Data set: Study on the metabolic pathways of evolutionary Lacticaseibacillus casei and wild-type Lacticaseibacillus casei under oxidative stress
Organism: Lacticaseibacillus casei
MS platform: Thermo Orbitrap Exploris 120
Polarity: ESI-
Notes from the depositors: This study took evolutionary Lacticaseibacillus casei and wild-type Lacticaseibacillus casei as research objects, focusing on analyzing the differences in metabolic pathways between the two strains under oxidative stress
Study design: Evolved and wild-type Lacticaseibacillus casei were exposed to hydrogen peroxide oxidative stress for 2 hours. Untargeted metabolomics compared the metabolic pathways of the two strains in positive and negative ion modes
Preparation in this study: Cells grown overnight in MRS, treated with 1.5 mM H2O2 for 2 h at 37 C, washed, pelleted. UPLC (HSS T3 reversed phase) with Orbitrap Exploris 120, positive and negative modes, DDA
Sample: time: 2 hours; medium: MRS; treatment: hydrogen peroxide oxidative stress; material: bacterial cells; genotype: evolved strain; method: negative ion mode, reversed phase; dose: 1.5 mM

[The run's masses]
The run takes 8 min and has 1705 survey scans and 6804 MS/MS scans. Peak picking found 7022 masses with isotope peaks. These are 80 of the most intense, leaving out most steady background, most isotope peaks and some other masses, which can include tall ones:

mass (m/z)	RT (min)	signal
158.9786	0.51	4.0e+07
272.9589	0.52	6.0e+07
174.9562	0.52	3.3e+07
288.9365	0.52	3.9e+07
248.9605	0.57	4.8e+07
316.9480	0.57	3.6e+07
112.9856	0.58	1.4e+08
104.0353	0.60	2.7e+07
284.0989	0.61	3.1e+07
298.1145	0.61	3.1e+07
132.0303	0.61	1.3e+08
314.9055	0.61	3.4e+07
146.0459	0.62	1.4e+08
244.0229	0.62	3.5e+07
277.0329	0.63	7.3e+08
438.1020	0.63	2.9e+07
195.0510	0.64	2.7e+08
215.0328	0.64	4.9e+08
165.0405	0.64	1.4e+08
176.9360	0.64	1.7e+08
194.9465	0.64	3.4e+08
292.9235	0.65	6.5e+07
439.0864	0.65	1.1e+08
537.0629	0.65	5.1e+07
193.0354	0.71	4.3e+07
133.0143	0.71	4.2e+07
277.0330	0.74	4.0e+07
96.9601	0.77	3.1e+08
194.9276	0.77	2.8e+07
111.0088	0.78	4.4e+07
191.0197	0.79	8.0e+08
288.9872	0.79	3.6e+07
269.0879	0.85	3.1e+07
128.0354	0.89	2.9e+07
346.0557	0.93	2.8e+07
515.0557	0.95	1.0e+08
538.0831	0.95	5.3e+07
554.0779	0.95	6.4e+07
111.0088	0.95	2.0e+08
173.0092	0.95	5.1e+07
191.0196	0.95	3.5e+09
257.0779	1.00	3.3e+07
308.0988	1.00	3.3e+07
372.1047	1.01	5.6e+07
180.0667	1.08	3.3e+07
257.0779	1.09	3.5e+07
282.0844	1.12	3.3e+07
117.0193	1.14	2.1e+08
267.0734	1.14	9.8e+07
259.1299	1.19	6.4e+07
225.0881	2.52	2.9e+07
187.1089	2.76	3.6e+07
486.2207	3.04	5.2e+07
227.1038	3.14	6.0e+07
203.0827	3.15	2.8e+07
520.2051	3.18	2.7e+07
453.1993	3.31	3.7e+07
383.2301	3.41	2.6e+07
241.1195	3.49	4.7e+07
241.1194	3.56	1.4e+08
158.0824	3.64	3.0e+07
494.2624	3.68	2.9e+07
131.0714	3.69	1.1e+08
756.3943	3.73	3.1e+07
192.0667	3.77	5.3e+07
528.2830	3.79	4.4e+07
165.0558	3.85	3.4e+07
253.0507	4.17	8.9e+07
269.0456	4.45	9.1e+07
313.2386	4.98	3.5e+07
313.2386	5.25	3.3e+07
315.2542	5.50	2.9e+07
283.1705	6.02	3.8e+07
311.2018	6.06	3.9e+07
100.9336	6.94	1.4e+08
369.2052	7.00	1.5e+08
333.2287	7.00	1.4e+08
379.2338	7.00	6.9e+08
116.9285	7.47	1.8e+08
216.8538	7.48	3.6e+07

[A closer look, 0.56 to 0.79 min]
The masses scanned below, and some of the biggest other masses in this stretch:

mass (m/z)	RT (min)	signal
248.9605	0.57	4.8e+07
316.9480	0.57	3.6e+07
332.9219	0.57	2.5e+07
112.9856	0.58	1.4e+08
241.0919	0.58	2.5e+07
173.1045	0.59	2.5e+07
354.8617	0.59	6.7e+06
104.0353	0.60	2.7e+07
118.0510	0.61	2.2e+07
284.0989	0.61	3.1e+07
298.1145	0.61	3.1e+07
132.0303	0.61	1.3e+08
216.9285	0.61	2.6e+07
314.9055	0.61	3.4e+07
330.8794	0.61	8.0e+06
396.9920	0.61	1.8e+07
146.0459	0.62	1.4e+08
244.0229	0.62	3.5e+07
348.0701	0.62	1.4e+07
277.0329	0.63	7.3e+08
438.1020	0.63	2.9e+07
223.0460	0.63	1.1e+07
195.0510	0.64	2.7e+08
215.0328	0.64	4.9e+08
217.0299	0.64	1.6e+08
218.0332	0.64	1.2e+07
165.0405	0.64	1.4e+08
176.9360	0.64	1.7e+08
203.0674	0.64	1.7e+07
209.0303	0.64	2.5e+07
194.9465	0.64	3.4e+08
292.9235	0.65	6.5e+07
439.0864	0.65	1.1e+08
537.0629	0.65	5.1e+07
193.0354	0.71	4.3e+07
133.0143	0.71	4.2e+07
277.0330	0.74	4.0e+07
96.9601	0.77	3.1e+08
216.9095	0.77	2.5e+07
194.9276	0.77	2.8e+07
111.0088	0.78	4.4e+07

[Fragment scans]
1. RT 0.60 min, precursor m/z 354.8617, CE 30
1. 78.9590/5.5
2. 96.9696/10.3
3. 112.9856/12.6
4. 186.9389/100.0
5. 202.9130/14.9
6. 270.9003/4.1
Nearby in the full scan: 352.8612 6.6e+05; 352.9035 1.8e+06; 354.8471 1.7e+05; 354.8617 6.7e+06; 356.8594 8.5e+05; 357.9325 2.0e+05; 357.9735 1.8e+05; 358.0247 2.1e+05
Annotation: Likely inorganic or metal-containing ion. (p = 0.80)

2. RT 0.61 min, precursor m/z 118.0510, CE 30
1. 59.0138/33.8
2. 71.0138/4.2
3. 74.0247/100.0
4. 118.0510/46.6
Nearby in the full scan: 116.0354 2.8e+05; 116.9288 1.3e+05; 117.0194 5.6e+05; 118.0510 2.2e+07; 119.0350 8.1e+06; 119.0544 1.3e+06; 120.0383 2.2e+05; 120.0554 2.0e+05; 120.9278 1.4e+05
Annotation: Ion formula C4H8NO3-; adduct and structure open. (p = 1.00).
Annotated peaks: m/z 59.0138 C2H3O2- (loss of C2H5NO); m/z 71.0138 C3H3O2- (loss of CH5NO); m/z 74.0247 C2H4NO2- (loss of C2H4O); m/z 118.0510 precursor

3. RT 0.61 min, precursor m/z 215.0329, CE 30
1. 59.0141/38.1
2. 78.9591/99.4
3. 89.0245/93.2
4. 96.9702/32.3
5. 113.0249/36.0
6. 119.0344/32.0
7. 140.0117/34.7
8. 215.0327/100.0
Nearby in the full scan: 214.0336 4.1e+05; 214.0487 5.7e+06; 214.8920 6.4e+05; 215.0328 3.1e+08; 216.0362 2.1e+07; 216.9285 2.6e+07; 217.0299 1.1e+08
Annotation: Likely formula C5H13O7P ([M-H]-, ion C5H12O7P-). (p = 0.92).
Annotated peaks: m/z 59.0141 C2H3O2-; m/z 78.9591 O3P-; m/z 89.0245 C3H5O3-; m/z 96.9702 H2O4P-; m/z 113.0249 C5H5O3-; m/z 119.0344 C4H7O4- (loss of CH5O3P); m/z 215.0327 precursor

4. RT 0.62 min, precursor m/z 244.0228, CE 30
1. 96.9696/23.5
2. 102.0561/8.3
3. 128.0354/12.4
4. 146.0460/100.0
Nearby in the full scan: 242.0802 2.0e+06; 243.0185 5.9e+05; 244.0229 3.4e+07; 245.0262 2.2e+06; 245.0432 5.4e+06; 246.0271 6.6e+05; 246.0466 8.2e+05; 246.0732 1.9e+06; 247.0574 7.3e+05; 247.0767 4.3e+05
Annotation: Ion formula probably C5H11NO8P-. (p = 0.72).
Annotated peaks: m/z 96.9696 H2O4P-; m/z 102.0561 C4H8NO2-; m/z 128.0354 C5H6NO3-; m/z 146.0460 C5H8NO4- (loss of H3PO4)

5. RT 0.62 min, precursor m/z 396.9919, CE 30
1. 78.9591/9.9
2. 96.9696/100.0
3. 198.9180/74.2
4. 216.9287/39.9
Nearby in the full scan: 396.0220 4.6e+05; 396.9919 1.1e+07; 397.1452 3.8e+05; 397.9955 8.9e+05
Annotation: Likely inorganic or metal-containing ion. (p = 0.65)

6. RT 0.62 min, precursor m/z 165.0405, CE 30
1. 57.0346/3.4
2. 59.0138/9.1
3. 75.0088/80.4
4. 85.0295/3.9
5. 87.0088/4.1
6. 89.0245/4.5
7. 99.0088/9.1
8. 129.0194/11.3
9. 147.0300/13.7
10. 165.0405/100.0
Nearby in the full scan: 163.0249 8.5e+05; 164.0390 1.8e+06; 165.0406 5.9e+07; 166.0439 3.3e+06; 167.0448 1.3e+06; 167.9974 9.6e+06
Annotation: Ion formula C5H9O6-; adduct and structure open. (p = 1.00).
Annotated peaks: m/z 57.0346 C3H5O-; m/z 59.0138 C2H3O2-; m/z 75.0088 C2H3O3- (loss of C3H6O3); m/z 85.0295 C4H5O2- (loss of CH4O4); m/z 87.0088 C3H3O3- (loss of C2H6O3); m/z 89.0245 C3H5O3- (loss of C2H4O3); m/z 99.0088 C4H3O3-; m/z 129.0194 C5H5O4- (loss of 2 H2O); m/z 147.0300 C5H7O5- (loss of H2O); m/z 165.0405 precursor

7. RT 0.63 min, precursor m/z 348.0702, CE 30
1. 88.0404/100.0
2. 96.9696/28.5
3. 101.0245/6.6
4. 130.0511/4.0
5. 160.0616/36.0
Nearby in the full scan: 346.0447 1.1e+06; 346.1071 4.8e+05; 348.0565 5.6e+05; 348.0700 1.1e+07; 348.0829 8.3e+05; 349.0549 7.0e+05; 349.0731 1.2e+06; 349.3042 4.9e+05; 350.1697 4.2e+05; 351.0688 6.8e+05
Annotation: Formula only (level 4): ion C9H19NO11P-; adduct uncertain.
Annotated peaks: m/z 88.0404 C3H6NO2-; m/z 96.9696 H2O4P-; m/z 101.0245 C4H5O3-; m/z 130.0511 C5H8NO3-; m/z 160.0616 C6H10NO4-

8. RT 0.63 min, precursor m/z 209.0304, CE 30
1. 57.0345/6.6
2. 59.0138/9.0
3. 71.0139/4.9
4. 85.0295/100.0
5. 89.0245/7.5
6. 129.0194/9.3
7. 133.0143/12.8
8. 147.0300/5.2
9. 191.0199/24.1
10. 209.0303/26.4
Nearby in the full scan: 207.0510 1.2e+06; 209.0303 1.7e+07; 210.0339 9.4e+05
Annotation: Neutral formula C6H10O8 ([M-H]-); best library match Mucic acid, SMILES O=C(O)C(O)C(O)C(O)C(O)C(=O)O.
Annotated peaks: m/z 57.0345 C3H5O-; m/z 59.0138 C2H3O2- acetate or sugar cross-ring ion; m/z 71.0139 C3H3O2-; m/z 85.0295 C4H5O2-; m/z 89.0245 C3H5O3-; m/z 129.0194 C5H5O4- (loss of CH4O4); m/z 133.0143 C4H5O5- from *C(O)C(O)C(O)C(=O)O; m/z 147.0300 C5H7O5- (loss of CH2O3); m/z 191.0199 C6H7O7- (loss of H2O); m/z 209.0303 precursor

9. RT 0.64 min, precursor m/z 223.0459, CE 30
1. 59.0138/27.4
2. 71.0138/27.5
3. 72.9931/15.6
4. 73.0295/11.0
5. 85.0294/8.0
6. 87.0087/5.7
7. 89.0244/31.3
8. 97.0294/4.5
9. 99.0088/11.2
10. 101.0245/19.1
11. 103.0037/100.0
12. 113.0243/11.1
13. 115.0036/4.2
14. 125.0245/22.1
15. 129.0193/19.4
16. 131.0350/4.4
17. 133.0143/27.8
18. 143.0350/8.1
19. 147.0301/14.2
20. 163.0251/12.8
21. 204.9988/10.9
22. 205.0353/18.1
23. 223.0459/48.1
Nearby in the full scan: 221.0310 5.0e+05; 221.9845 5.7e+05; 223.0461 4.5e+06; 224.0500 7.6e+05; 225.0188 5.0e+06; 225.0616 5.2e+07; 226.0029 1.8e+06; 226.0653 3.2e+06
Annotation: Ion formula C7H11O8-; adduct and structure open. (p = 1.00).
Annotated peaks: m/z 59.0138 C2H3O2-; m/z 71.0138 C3H3O2-; m/z 72.9931 C2HO3-; m/z 73.0295 C3H5O2-; m/z 85.0294 C4H5O2-; m/z 87.0087 C3H3O3-; m/z 89.0244 C3H5O3-; m/z 97.0294 C5H5O2-; m/z 99.0088 C4H3O3-; m/z 101.0245 C4H5O3-; m/z 103.0037 C3H3O4-; m/z 113.0243 C5H5O3-; m/z 115.0036 C4H3O4-; m/z 125.0245 C6H5O3-; m/z 129.0193 C5H5O4- (loss of C2H6O4); m/z 131.0350 C5H7O4- (loss of C2H4O4); m/z 133.0143 C4H5O5- (loss of C3H6O3); m/z 143.0350 C6H7O4- (loss of CH4O4); m/z 147.0301 C5H7O5- (loss of C2H4O3); m/z 163.0251 C5H7O6- (loss of C2H4O2); m/z 205.0353 C7H9O7- (loss of H2O); m/z 223.0459 precursor

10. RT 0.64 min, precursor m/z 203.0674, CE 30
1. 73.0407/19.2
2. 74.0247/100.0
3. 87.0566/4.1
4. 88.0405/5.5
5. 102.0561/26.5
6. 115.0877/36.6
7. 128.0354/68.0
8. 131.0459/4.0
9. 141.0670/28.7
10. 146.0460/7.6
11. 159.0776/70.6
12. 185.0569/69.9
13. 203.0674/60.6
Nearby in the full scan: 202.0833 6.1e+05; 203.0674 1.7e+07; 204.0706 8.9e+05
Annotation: [M-H]- of C7H12N2O5; probably glycyl-glutamate, NCC(=O)NC(CCC(=O)O)C(=O)O or a near isomer. (p = 0.77).
Annotated peaks: m/z 73.0407 C2H5N2O-; m/z 74.0247 C2H4NO2-; m/z 87.0566 C3H7N2O-; m/z 88.0405 C3H6NO2-; m/z 102.0561 C4H8NO2-; m/z 115.0877 C5H11N2O- (loss of C2O4); m/z 128.0354 C5H6NO3- (loss of C2H5NO2); m/z 131.0459 C4H7N2O3- (loss of C3H4O2); m/z 141.0670 C6H9N2O2- (loss of CH2O3); m/z 146.0460 C5H8NO4- (loss of C2H3NO); m/z 159.0776 C6H11N2O3- (loss of CO2); m/z 185.0569 C7H9N2O4- (loss of H2O); m/z 203.0674 precursor

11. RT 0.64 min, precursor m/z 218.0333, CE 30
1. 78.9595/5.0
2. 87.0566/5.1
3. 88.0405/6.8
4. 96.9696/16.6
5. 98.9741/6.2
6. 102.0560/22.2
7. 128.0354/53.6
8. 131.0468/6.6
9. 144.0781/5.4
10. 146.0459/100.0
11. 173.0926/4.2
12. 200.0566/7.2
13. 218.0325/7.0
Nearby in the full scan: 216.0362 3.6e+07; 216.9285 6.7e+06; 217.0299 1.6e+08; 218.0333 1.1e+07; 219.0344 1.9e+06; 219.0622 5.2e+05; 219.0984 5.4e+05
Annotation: Fragments with one fitting formula: 128.0354 C5H6NO3-, 102.0560 C4H8NO2-, 88.0405 C3H6NO2-, 87.0566 C3H7N2O-. Formula candidates: C6H9N3O4P- 0.22. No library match.

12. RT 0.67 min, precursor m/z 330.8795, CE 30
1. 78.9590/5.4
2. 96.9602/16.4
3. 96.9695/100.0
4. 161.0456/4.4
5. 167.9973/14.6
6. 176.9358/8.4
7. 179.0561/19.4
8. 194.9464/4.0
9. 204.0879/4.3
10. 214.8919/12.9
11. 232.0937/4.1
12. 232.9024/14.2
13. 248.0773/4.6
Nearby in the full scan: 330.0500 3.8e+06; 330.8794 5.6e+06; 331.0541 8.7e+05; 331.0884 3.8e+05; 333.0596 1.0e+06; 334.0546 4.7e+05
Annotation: Probably not a sample metabolite as such: salt cluster ion, H7O12P3K-. (p = 0.90)

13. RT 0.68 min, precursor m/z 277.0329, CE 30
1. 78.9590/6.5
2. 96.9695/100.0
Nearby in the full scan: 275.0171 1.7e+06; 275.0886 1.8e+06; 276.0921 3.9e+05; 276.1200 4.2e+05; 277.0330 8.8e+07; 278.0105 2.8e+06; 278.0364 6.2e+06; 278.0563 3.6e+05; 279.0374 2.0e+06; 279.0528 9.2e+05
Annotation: Likely formula C6H15O10P ([M-H]-, ion C6H14O10P-). (p = 0.97). Likely class: Organic phosphoric acids and derivatives.
Candidates, with the chance of each: O=P(O)(O)OC(O)C(O)C(O)C(O)C(O)CO as [M-H]-, p=0.18; Xylitol 5-phosphate, O=P(O)(O)OCC(O)C(O)C(O)CO as [M+HCOO]-, p=0.06; O=P(O)(O)OCC(O)C(O)C(O)C(O)C(O)O as [M-H]- (in silico), p=0.03; other, p=0.73
Annotated peaks: m/z 78.9590 O3P-; m/z 96.9695 H2O4P-

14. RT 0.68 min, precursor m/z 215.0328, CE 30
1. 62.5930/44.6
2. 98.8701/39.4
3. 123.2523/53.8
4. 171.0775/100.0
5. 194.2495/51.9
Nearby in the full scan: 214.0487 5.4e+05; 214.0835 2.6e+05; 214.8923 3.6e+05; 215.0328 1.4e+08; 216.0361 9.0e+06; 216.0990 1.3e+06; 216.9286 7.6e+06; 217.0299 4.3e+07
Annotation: Ion formula probably C5H12O7P-. Much of the strong signal is not assigned to this ion.

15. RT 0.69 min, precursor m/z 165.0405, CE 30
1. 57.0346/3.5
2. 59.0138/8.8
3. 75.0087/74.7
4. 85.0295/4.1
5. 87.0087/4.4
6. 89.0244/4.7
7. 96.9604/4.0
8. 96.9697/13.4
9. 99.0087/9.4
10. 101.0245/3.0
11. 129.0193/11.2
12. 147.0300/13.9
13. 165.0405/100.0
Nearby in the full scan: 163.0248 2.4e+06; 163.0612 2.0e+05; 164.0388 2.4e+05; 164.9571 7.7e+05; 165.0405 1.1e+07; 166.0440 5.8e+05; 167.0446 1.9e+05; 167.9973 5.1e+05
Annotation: Ion formula C5H9O6-; adduct and structure open. (p = 1.00).
Annotated peaks: m/z 57.0346 C3H5O-; m/z 59.0138 C2H3O2-; m/z 75.0087 C2H3O3- (loss of C3H6O3); m/z 85.0295 C4H5O2- (loss of CH4O4); m/z 87.0087 C3H3O3- (loss of C2H6O3); m/z 89.0244 C3H5O3- (loss of C2H4O3); m/z 99.0087 C4H3O3-; m/z 101.0245 C4H5O3- (loss of CH2O2 + H2O); m/z 129.0193 C5H5O4- (loss of 2 H2O); m/z 147.0300 C5H7O5- (loss of H2O); m/z 165.0405 precursor

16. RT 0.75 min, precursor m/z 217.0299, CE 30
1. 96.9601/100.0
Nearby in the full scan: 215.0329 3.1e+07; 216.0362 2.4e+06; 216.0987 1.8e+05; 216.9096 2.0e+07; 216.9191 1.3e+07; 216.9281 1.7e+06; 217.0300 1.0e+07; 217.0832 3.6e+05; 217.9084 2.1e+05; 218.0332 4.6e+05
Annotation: Likely inorganic or metal-containing ion. This scan alone may not settle the call. (p = 0.78) The spectrum may be mixed.

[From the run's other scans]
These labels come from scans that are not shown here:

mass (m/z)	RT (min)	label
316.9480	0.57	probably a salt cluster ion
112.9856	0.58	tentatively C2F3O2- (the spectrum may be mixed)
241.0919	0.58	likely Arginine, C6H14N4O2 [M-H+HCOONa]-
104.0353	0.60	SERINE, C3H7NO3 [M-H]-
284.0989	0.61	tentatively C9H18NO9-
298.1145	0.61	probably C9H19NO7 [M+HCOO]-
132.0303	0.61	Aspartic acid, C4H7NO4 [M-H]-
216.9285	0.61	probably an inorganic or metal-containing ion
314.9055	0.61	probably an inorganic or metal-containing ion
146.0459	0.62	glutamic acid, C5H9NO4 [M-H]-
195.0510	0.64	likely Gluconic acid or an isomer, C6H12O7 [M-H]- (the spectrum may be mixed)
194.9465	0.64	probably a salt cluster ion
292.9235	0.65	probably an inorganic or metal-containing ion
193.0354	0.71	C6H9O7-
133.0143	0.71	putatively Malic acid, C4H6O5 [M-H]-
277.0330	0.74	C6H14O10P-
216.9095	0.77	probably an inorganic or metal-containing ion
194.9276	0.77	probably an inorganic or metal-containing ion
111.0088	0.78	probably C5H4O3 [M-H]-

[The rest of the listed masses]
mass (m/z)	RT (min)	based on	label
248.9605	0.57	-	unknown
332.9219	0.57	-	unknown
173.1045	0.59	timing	probably [M-H]- of the molecule that gives 241.0919 (likely Arginine)
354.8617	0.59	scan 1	probably an inorganic or metal-containing ion
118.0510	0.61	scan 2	C4H8NO3-
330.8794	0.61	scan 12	probably a salt cluster ion
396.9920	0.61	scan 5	probably an inorganic or metal-containing ion
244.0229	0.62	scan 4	tentatively C5H11NO8P-
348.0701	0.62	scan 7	C9H19NO11P-
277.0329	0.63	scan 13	probably C6H15O10P [M-H]-
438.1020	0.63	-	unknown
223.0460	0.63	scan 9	C7H11O8-
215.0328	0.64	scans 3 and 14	probably C5H13O7P [M-H]-
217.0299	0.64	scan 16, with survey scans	probably an isotope peak of 215.0328
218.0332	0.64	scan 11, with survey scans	probably an isotope peak of 215.0328
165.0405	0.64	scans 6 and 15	C5H9O6-
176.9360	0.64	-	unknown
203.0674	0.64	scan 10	likely glycyl-glutamate or an isomer, C7H12N2O5 [M-H]-
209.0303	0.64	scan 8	putatively Mucic acid, C6H10O8 [M-H]-
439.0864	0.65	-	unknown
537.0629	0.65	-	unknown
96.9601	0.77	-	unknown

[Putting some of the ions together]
- At 0.58 min, 2 masses probably come from one molecule, likely Arginine (C6H14N4O2): 241.0919 [M-H+HCOONa]- and 173.1045 [M-H]-.